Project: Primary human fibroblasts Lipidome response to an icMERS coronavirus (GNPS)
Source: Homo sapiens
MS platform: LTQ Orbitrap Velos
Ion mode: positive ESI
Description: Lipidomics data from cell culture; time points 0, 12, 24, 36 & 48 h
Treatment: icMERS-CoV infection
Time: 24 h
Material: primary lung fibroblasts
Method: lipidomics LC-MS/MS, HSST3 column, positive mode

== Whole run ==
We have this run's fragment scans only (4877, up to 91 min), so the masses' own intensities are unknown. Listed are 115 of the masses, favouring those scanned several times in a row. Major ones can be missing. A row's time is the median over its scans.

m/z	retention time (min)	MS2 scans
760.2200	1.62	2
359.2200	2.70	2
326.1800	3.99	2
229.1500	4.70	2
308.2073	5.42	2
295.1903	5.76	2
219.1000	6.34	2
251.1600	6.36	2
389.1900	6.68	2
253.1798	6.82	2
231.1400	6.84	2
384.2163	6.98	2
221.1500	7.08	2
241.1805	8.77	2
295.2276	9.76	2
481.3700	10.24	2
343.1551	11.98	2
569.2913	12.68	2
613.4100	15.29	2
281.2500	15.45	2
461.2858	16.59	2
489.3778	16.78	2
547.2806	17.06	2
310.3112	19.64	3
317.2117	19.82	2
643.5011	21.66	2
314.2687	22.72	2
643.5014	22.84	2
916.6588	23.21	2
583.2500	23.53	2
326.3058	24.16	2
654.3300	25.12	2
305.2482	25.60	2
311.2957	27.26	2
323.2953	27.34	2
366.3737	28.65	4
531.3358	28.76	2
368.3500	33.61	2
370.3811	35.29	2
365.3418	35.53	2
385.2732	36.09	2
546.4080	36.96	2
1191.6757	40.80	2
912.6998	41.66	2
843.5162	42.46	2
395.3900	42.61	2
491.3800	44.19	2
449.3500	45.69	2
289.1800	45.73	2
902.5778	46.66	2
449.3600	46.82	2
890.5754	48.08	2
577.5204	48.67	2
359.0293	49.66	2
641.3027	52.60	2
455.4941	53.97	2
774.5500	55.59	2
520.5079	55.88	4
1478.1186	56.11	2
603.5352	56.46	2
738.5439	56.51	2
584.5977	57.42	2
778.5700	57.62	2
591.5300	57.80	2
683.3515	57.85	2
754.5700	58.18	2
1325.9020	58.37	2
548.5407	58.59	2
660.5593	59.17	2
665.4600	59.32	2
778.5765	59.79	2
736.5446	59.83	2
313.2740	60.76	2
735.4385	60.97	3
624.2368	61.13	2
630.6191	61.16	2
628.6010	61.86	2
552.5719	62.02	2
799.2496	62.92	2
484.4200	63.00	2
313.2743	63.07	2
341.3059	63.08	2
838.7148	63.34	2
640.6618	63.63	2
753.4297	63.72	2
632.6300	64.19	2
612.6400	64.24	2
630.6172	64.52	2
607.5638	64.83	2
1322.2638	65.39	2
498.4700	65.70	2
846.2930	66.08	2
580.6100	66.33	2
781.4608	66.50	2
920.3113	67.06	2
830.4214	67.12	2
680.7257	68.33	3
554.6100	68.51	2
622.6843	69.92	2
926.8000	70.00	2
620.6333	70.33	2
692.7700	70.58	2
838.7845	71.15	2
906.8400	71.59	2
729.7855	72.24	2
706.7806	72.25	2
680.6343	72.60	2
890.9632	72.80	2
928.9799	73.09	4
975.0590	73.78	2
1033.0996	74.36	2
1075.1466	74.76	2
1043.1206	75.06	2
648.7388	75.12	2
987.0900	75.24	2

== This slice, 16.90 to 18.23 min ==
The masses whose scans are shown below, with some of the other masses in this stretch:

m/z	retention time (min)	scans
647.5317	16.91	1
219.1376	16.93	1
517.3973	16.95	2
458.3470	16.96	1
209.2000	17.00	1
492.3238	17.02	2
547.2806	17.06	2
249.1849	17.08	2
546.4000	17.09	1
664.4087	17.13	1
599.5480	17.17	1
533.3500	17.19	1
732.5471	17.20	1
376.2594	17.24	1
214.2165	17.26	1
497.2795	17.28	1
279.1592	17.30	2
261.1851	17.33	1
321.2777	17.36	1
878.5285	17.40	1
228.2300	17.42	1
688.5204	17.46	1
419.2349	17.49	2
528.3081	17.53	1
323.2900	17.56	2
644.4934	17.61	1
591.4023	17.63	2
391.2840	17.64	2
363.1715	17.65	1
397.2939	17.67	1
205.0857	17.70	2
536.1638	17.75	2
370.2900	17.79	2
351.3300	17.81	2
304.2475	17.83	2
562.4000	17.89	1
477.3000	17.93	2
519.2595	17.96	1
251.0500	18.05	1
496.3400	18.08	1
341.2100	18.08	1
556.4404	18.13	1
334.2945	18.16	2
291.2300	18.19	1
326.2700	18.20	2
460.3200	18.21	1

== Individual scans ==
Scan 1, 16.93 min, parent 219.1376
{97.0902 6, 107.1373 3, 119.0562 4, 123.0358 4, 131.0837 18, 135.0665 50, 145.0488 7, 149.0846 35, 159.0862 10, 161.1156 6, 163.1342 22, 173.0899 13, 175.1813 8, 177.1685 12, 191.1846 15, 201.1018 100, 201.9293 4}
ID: The ion is C14H19O2+. A better scan would help confirm this. Some main peaks are unassigned, so the spectrum may be mixed.

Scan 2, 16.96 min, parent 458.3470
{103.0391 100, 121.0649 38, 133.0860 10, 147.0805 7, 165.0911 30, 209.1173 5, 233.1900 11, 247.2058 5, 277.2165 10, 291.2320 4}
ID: [M+NH4]+ of C25H44O6; a weak lead is CCCCCCC(C)(C)c1ccc(OCCOCCOCCOCCOCCO)cc1 or something close to it. (p = 0.50).
Peak assignments: 103.0391 C4H7O3+; 121.0649 C8H9O+; 147.0805 C10H11O+; 165.0911 C10H13O2+; 209.1173 C12H17O3+; 233.1900 C16H25O+; 247.2058 C17H27O+
Possible structures for C25H44O6 [M+NH4]+ (probability): CCCCCCC(C)(C)c1ccc(OCCOCCOCCOCCOCCO)cc1 (26%); CCCCCCCCCc1ccc(OCCOCCOCCOCCOCCO)cc1 (16%); other (58%)

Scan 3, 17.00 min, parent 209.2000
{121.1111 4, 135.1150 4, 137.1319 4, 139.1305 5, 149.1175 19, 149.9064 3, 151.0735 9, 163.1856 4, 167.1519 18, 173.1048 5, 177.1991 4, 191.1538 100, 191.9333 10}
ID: Neutral losses: C3H6 to 167.1519. No formula scored well. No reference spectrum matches.

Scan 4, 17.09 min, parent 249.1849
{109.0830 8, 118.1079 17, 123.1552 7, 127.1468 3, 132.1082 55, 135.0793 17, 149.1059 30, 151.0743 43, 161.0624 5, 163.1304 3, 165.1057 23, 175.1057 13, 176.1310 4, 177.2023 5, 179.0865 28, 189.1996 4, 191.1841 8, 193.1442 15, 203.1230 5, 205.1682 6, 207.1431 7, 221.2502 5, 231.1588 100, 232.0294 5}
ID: The ion is C16H25O2+. A better scan would help confirm this. Some main peaks are unassigned, so the spectrum may be mixed.

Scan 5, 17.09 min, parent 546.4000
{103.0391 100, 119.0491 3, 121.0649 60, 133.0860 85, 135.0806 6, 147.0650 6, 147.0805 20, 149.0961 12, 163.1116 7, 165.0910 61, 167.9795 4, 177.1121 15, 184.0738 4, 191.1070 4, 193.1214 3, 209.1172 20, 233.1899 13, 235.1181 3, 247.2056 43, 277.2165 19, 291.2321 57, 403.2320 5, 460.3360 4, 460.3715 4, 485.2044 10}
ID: [M+NH4]+ of C29H52O8; a weak lead is CCCCCCCCCc1ccc(OCCOCCOCCOCCOCCOCCOCCO)cc1 or something close to it. (p = 0.50).
Peak assignments: 103.0391 C4H7O3+; 121.0649 C8H9O+; 135.0806 C9H11O+; 147.0650 C6H11O4+; 147.0805 C10H11O+; 149.0961 C10H13O+; 163.1116 C11H15O+; 165.0910 C10H13O2+; 191.1070 C12H15O2+; 209.1172 C12H17O3+; 233.1899 C16H25O+; 247.2056 C17H27O+; 277.2165 C18H29O2+; 291.2321 C19H31O2+; 403.2320 C20H35O8+
Possible structures for C29H52O8 [M+NH4]+ (probability): CCCCCCCCCc1ccc(OCCOCCOCCOCCOCCOCCOCCO)cc1 (13%); CCCCCCC(C)(C)c1ccc(OCCOCCOCCOCCOCCOCCOCCO)cc1 (13%); other (74%)

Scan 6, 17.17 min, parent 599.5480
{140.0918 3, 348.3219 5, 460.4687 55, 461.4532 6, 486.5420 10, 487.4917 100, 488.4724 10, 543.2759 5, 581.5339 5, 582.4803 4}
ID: Tentative composition C35H67N8+. A better scan would help confirm this. Some main peaks are unassigned, so the spectrum may be mixed.

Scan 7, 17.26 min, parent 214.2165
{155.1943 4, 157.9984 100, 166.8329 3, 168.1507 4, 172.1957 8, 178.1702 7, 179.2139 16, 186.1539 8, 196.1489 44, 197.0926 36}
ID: Tentative composition C13H28NO+. A better scan would help confirm this. Some main peaks are unassigned, so the spectrum may be mixed.

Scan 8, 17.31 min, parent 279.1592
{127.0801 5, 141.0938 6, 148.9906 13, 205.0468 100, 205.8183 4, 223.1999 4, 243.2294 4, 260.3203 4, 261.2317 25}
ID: The ion is C16H23O4+. A better scan would help confirm this. Some main peaks are unassigned, so the spectrum may be mixed.

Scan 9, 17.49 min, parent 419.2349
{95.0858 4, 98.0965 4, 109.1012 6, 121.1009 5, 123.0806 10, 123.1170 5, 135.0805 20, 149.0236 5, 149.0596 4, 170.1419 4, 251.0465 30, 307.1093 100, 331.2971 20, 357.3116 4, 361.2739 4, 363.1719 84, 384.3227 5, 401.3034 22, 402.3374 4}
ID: Likely formula C24H35O4P ([M+H]+, ion C24H36O4P+). (p = 0.90).
Peak assignments: 109.1012 C8H13+; 121.1009 C9H13+; 123.0806 C8H11O+; 123.1170 C9H15+; 135.0805 C9H11O+; 251.0465 C12H12O4P+; 307.1093 C16H20O4P+; 363.1719 C20H28O4P+ (C4H8 lost)
Possible structures for C24H35O4P [M+H]+ (probability): CC(C)(C)c1ccc(OP(=O)(O)Oc2ccccc2C(C)(C)C)c(C(C)(C)C)c1 (10%); CC(C)(C)c1ccc(OP(=O)(O)Oc2ccc(C(C)(C)C)cc2C(C)(C)C)cc1 (in silico) (5%); other (85%)

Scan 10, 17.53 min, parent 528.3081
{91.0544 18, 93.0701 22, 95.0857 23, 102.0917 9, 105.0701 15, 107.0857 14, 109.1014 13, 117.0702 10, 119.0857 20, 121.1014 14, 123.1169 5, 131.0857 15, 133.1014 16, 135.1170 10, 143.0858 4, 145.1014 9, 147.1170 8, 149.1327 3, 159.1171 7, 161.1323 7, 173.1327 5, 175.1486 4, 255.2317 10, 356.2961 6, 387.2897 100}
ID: lysophosphatidylethanolamine; LPE 22:5; C27H46NO7P; [M+H]+. The chain is known only by its carbons and double bonds.
Peak assignments: 91.0544 C7H7+; 93.0701 C7H9+; 95.0857 C7H11+; 102.0917 C5H12NO+; 105.0701 C8H9+; 107.0857 C8H11+; 109.1014 C8H13+; 117.0702 C9H9+; 119.0857 C9H11+; 121.1014 C9H13+; 123.1169 C9H15+; 131.0857 C10H11+; 133.1014 C10H13+; 135.1170 C10H15+; 145.1014 C11H13+; 147.1170 C11H15+; 159.1171 C12H15+; 161.1323 C12H17+; 173.1327 C13H17+; 255.2317 C16H31O2+; 356.2961 C24H38NO+; 387.2897 C25H39O3+

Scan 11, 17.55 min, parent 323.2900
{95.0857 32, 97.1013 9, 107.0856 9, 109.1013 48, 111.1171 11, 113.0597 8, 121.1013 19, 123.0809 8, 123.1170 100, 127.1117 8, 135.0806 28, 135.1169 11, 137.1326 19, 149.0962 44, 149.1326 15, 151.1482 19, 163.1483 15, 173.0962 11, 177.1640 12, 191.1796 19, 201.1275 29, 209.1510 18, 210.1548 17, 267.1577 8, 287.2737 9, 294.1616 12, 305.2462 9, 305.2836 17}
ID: Fragments with one fitting formula: 123.1170 C9H15+, 121.1013 C9H13+, 111.1171 C8H15+, 109.1013 C8H13+, 107.0856 C8H11+, 97.1013 C7H13+, 95.0857 C7H11+. No formula scored well. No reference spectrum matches.

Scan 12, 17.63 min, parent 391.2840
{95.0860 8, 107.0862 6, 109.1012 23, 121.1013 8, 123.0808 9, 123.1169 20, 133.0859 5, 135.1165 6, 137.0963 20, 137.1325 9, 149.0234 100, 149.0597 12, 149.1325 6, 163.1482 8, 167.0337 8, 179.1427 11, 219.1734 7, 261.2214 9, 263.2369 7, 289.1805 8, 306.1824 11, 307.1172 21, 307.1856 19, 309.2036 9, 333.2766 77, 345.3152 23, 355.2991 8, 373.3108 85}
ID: Likely formula C24H38O4 ([M+H]+, ion C24H39O4+). (p = 0.81).
Peak assignments: 95.0860 C7H11+; 107.0862 C8H11+; 109.1012 C8H13+; 121.1013 C9H13+; 123.0808 C8H11O+; 123.1169 C9H15+; 135.1165 C10H15+; 137.0963 C9H13O+; 137.1325 C10H17+; 149.0234 C8H5O3+; 149.0597 C9H9O2+; 149.1325 C11H17+; 163.1482 C12H19+; 167.0337 C8H7O4+; 179.1427 C12H19O+; 219.1734 C15H23O+; 261.2214 C18H29O+; 263.2369 C18H31O+; 289.1805 C18H25O3+; 306.1824 C18H26O4+•; 333.2766 C22H37O2+ (C2H2O2 lost)

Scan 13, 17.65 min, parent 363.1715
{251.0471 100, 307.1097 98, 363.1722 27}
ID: Tentative composition C20H28O4P+. (p = 0.54). Class: Organic phosphoric acids and derivatives.
Peak assignments: 251.0471 C12H12O4P+; 307.1097 C16H20O4P+ (C4H8 lost); 363.1722 C20H28O4P+ precursor
Possible structures for C20H27O4P [M+H]+ (probability): bis(4-tert-butylphenyl) hydrogen phosphate, CC(C)(C)c1ccc(OP(=O)(O)Oc2ccc(C(C)(C)C)cc2)cc1 (23%); bis(2-tert-butylphenyl) hydrogen phosphate, CC(C)(C)c1ccccc1OP(=O)(O)Oc1ccccc1C(C)(C)C (8%); other (69%)

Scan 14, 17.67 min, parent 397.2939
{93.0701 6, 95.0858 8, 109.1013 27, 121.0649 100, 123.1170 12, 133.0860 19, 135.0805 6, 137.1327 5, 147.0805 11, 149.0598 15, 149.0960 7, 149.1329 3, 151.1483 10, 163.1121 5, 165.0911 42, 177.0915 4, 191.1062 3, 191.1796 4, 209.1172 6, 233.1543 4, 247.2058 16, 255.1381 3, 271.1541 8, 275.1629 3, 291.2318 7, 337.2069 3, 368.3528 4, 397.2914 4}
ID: [M+H]+ of C23H40O5; a weak lead is nonoxynol 4, CCCCCCCCCc1ccc(OCCOCCOCCOCCO)cc1 or something close to it. (p = 0.51).
Peak assignments: 93.0701 C7H9+; 95.0858 C7H11+; 109.1013 C8H13+; 121.0649 C8H9O+; 123.1170 C9H15+; 135.0805 C9H11O+; 137.1327 C10H17+; 147.0805 C10H11O+; 149.0598 C9H9O2+; 149.0960 C10H13O+; 151.1483 C11H19+; 163.1121 C11H15O+; 165.0911 C10H13O2+; 177.0915 C11H13O2+; 209.1172 C12H17O3+; 247.2058 C17H27O+; 271.1541 C14H23O5+; 291.2318 C19H31O2+; 397.2914 C23H41O5+ precursor
Possible structures for C23H40O5 [M+H]+ (probability): nonoxynol 4, CCCCCCCCCc1ccc(OCCOCCOCCOCCO)cc1 (5%); CCCCCCC(C)(C)c1ccc(OCCOCCOCCOCCO)cc1 (5%); other (90%)

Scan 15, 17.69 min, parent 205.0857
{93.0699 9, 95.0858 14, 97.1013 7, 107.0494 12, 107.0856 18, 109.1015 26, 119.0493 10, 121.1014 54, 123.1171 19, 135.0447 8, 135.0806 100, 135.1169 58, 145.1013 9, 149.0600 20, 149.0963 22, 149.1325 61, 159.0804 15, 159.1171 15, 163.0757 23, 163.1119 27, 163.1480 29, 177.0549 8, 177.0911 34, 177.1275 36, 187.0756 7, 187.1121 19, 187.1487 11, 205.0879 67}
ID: The ion is C12H13O3+.

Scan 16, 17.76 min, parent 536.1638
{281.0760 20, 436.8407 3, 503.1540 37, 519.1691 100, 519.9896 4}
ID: Reads as siloxane background ion. A better scan would help confirm this. (p = 0.93)

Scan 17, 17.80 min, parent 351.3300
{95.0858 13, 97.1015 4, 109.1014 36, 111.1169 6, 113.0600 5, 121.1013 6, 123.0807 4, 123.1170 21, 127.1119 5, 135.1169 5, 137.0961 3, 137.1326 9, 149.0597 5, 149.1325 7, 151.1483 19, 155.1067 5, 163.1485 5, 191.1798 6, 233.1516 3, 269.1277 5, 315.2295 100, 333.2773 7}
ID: Fragments with one fitting formula: 151.1483 C11H19+, 149.1325 C11H17+, 137.1326 C10H17+, 123.1170 C9H15+, 121.1013 C9H13+, 111.1169 C8H15+, 109.1014 C8H13+, 95.0858 C7H11+. No formula scored well. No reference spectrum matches.

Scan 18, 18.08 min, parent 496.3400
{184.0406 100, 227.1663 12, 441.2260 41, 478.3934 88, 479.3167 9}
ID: Tentative composition C24H51NO7P+. A better scan would help confirm this. Some main peaks are unassigned, so the spectrum may be mixed.

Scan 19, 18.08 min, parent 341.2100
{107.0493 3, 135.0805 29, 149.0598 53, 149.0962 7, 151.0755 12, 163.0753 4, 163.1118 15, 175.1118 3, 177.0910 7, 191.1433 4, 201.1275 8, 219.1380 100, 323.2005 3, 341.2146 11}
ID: Likely formula C22H28O3 ([M+H]+, ion C22H29O3+). (p = 0.84).
Peak assignments: 135.0805 C9H11O+; 149.0598 C9H9O2+; 149.0962 C10H13O+; 151.0755 C9H11O2+; 163.0753 C10H11O2+; 163.1118 C11H15O+; 177.0910 C11H13O2+; 191.1433 C13H19O+; 201.1275 C14H17O+; 219.1380 C14H19O2+; 341.2146 C22H29O3+ precursor

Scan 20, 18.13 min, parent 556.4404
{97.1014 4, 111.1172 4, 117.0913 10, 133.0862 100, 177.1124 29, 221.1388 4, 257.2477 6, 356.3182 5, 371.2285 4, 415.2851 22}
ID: Likely Octaethylene glycol monododecyl ether, CCCCCCCCCCCCOCCOCCOCCOCCOCCOCCOCCOCCO or a close isomer (C28H58O9, [M+NH4]+). (p = 0.71). Class: Organooxygen compounds.
Peak assignments: 97.1014 C7H13+; 117.0913 C6H13O2+; 133.0862 C6H13O3+; 177.1124 C8H17O4+; 221.1388 C10H21O5+; 257.2477 C16H33O2+; 371.2285 C16H35O9+

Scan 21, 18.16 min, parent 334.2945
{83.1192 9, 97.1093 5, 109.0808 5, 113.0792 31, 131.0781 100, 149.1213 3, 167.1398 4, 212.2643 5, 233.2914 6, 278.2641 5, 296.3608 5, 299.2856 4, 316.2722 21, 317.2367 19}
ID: Tentative composition C18H40NO4+. A better scan would help confirm this. Some main peaks are unassigned, so the spectrum may be mixed.

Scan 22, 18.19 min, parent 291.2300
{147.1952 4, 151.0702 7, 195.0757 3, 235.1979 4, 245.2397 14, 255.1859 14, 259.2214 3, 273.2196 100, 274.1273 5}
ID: Likely formula C19H30O2 ([M+H]+, ion C19H31O2+). A better scan would help confirm this. (p = 0.76).
Peak assignments: 273.2196 C19H29O+ (H2O lost)

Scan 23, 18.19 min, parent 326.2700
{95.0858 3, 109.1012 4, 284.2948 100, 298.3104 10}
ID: Tentative composition C19H36NO3+. A better scan would help confirm this.

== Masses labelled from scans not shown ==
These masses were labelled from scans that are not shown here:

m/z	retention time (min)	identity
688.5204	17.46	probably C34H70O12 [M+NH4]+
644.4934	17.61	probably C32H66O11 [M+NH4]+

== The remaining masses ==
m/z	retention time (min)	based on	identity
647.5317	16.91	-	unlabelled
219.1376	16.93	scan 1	probably C14H19O2+ (the spectrum may be mixed)
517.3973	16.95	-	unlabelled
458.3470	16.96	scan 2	tentatively CCCCCCC(C)(C)c1ccc(OCCOCCOCCOCCOCCO)cc1 or an isomer, C25H44O6 [M+NH4]+, usually a lab contaminant
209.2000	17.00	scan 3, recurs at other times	unlabelled (perhaps background, or a peak's tail)
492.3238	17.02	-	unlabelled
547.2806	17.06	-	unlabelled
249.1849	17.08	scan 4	probably C16H25O2+ (the spectrum may be mixed)
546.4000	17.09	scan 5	tentatively CCCCCCCCCc1ccc(OCCOCCOCCOCCOCCOCCOCCO)cc1 or an isomer, C29H52O8 [M+NH4]+, usually a lab contaminant
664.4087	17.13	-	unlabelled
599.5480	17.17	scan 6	tentatively C35H67N8+ (the spectrum may be mixed)
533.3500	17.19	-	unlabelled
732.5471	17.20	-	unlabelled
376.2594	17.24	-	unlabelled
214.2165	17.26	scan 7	tentatively C13H28NO+ (the spectrum may be mixed)
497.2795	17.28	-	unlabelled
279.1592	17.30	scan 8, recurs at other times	probably C16H23O4+ (the spectrum may be mixed) (perhaps background, or a peak's tail)
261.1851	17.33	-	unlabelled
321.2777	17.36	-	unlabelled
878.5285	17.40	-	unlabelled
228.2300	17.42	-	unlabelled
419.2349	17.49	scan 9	probably C24H35O4P [M+H]+
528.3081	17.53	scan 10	LPE 22:5, C27H46NO7P [M+H]+
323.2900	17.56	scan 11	unlabelled
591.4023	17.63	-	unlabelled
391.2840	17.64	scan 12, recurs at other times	probably C24H38O4 [M+H]+ (perhaps background, or a peak's tail)
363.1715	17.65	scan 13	tentatively C20H28O4P+
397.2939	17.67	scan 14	tentatively nonoxynol 4 or an isomer, C23H40O5 [M+H]+, usually a lab contaminant
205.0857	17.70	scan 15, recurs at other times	probably C12H13O3+ (perhaps background, or a peak's tail)
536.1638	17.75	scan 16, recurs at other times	probably a siloxane background ion (perhaps background, or a peak's tail)
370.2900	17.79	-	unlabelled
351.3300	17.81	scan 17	unlabelled
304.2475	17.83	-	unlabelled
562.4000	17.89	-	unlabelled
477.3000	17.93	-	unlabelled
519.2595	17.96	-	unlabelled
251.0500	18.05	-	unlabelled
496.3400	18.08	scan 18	tentatively C24H51NO7P+ (the spectrum may be mixed)
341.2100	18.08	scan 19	probably C22H28O3 [M+H]+
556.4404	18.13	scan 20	likely Octaethylene glycol monododecyl ether or an isomer, C28H58O9 [M+NH4]+, usually a lab contaminant
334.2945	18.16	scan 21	tentatively C18H40NO4+ (the spectrum may be mixed)
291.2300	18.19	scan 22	probably C19H30O2 [M+H]+
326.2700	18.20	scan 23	tentatively C19H36NO3+
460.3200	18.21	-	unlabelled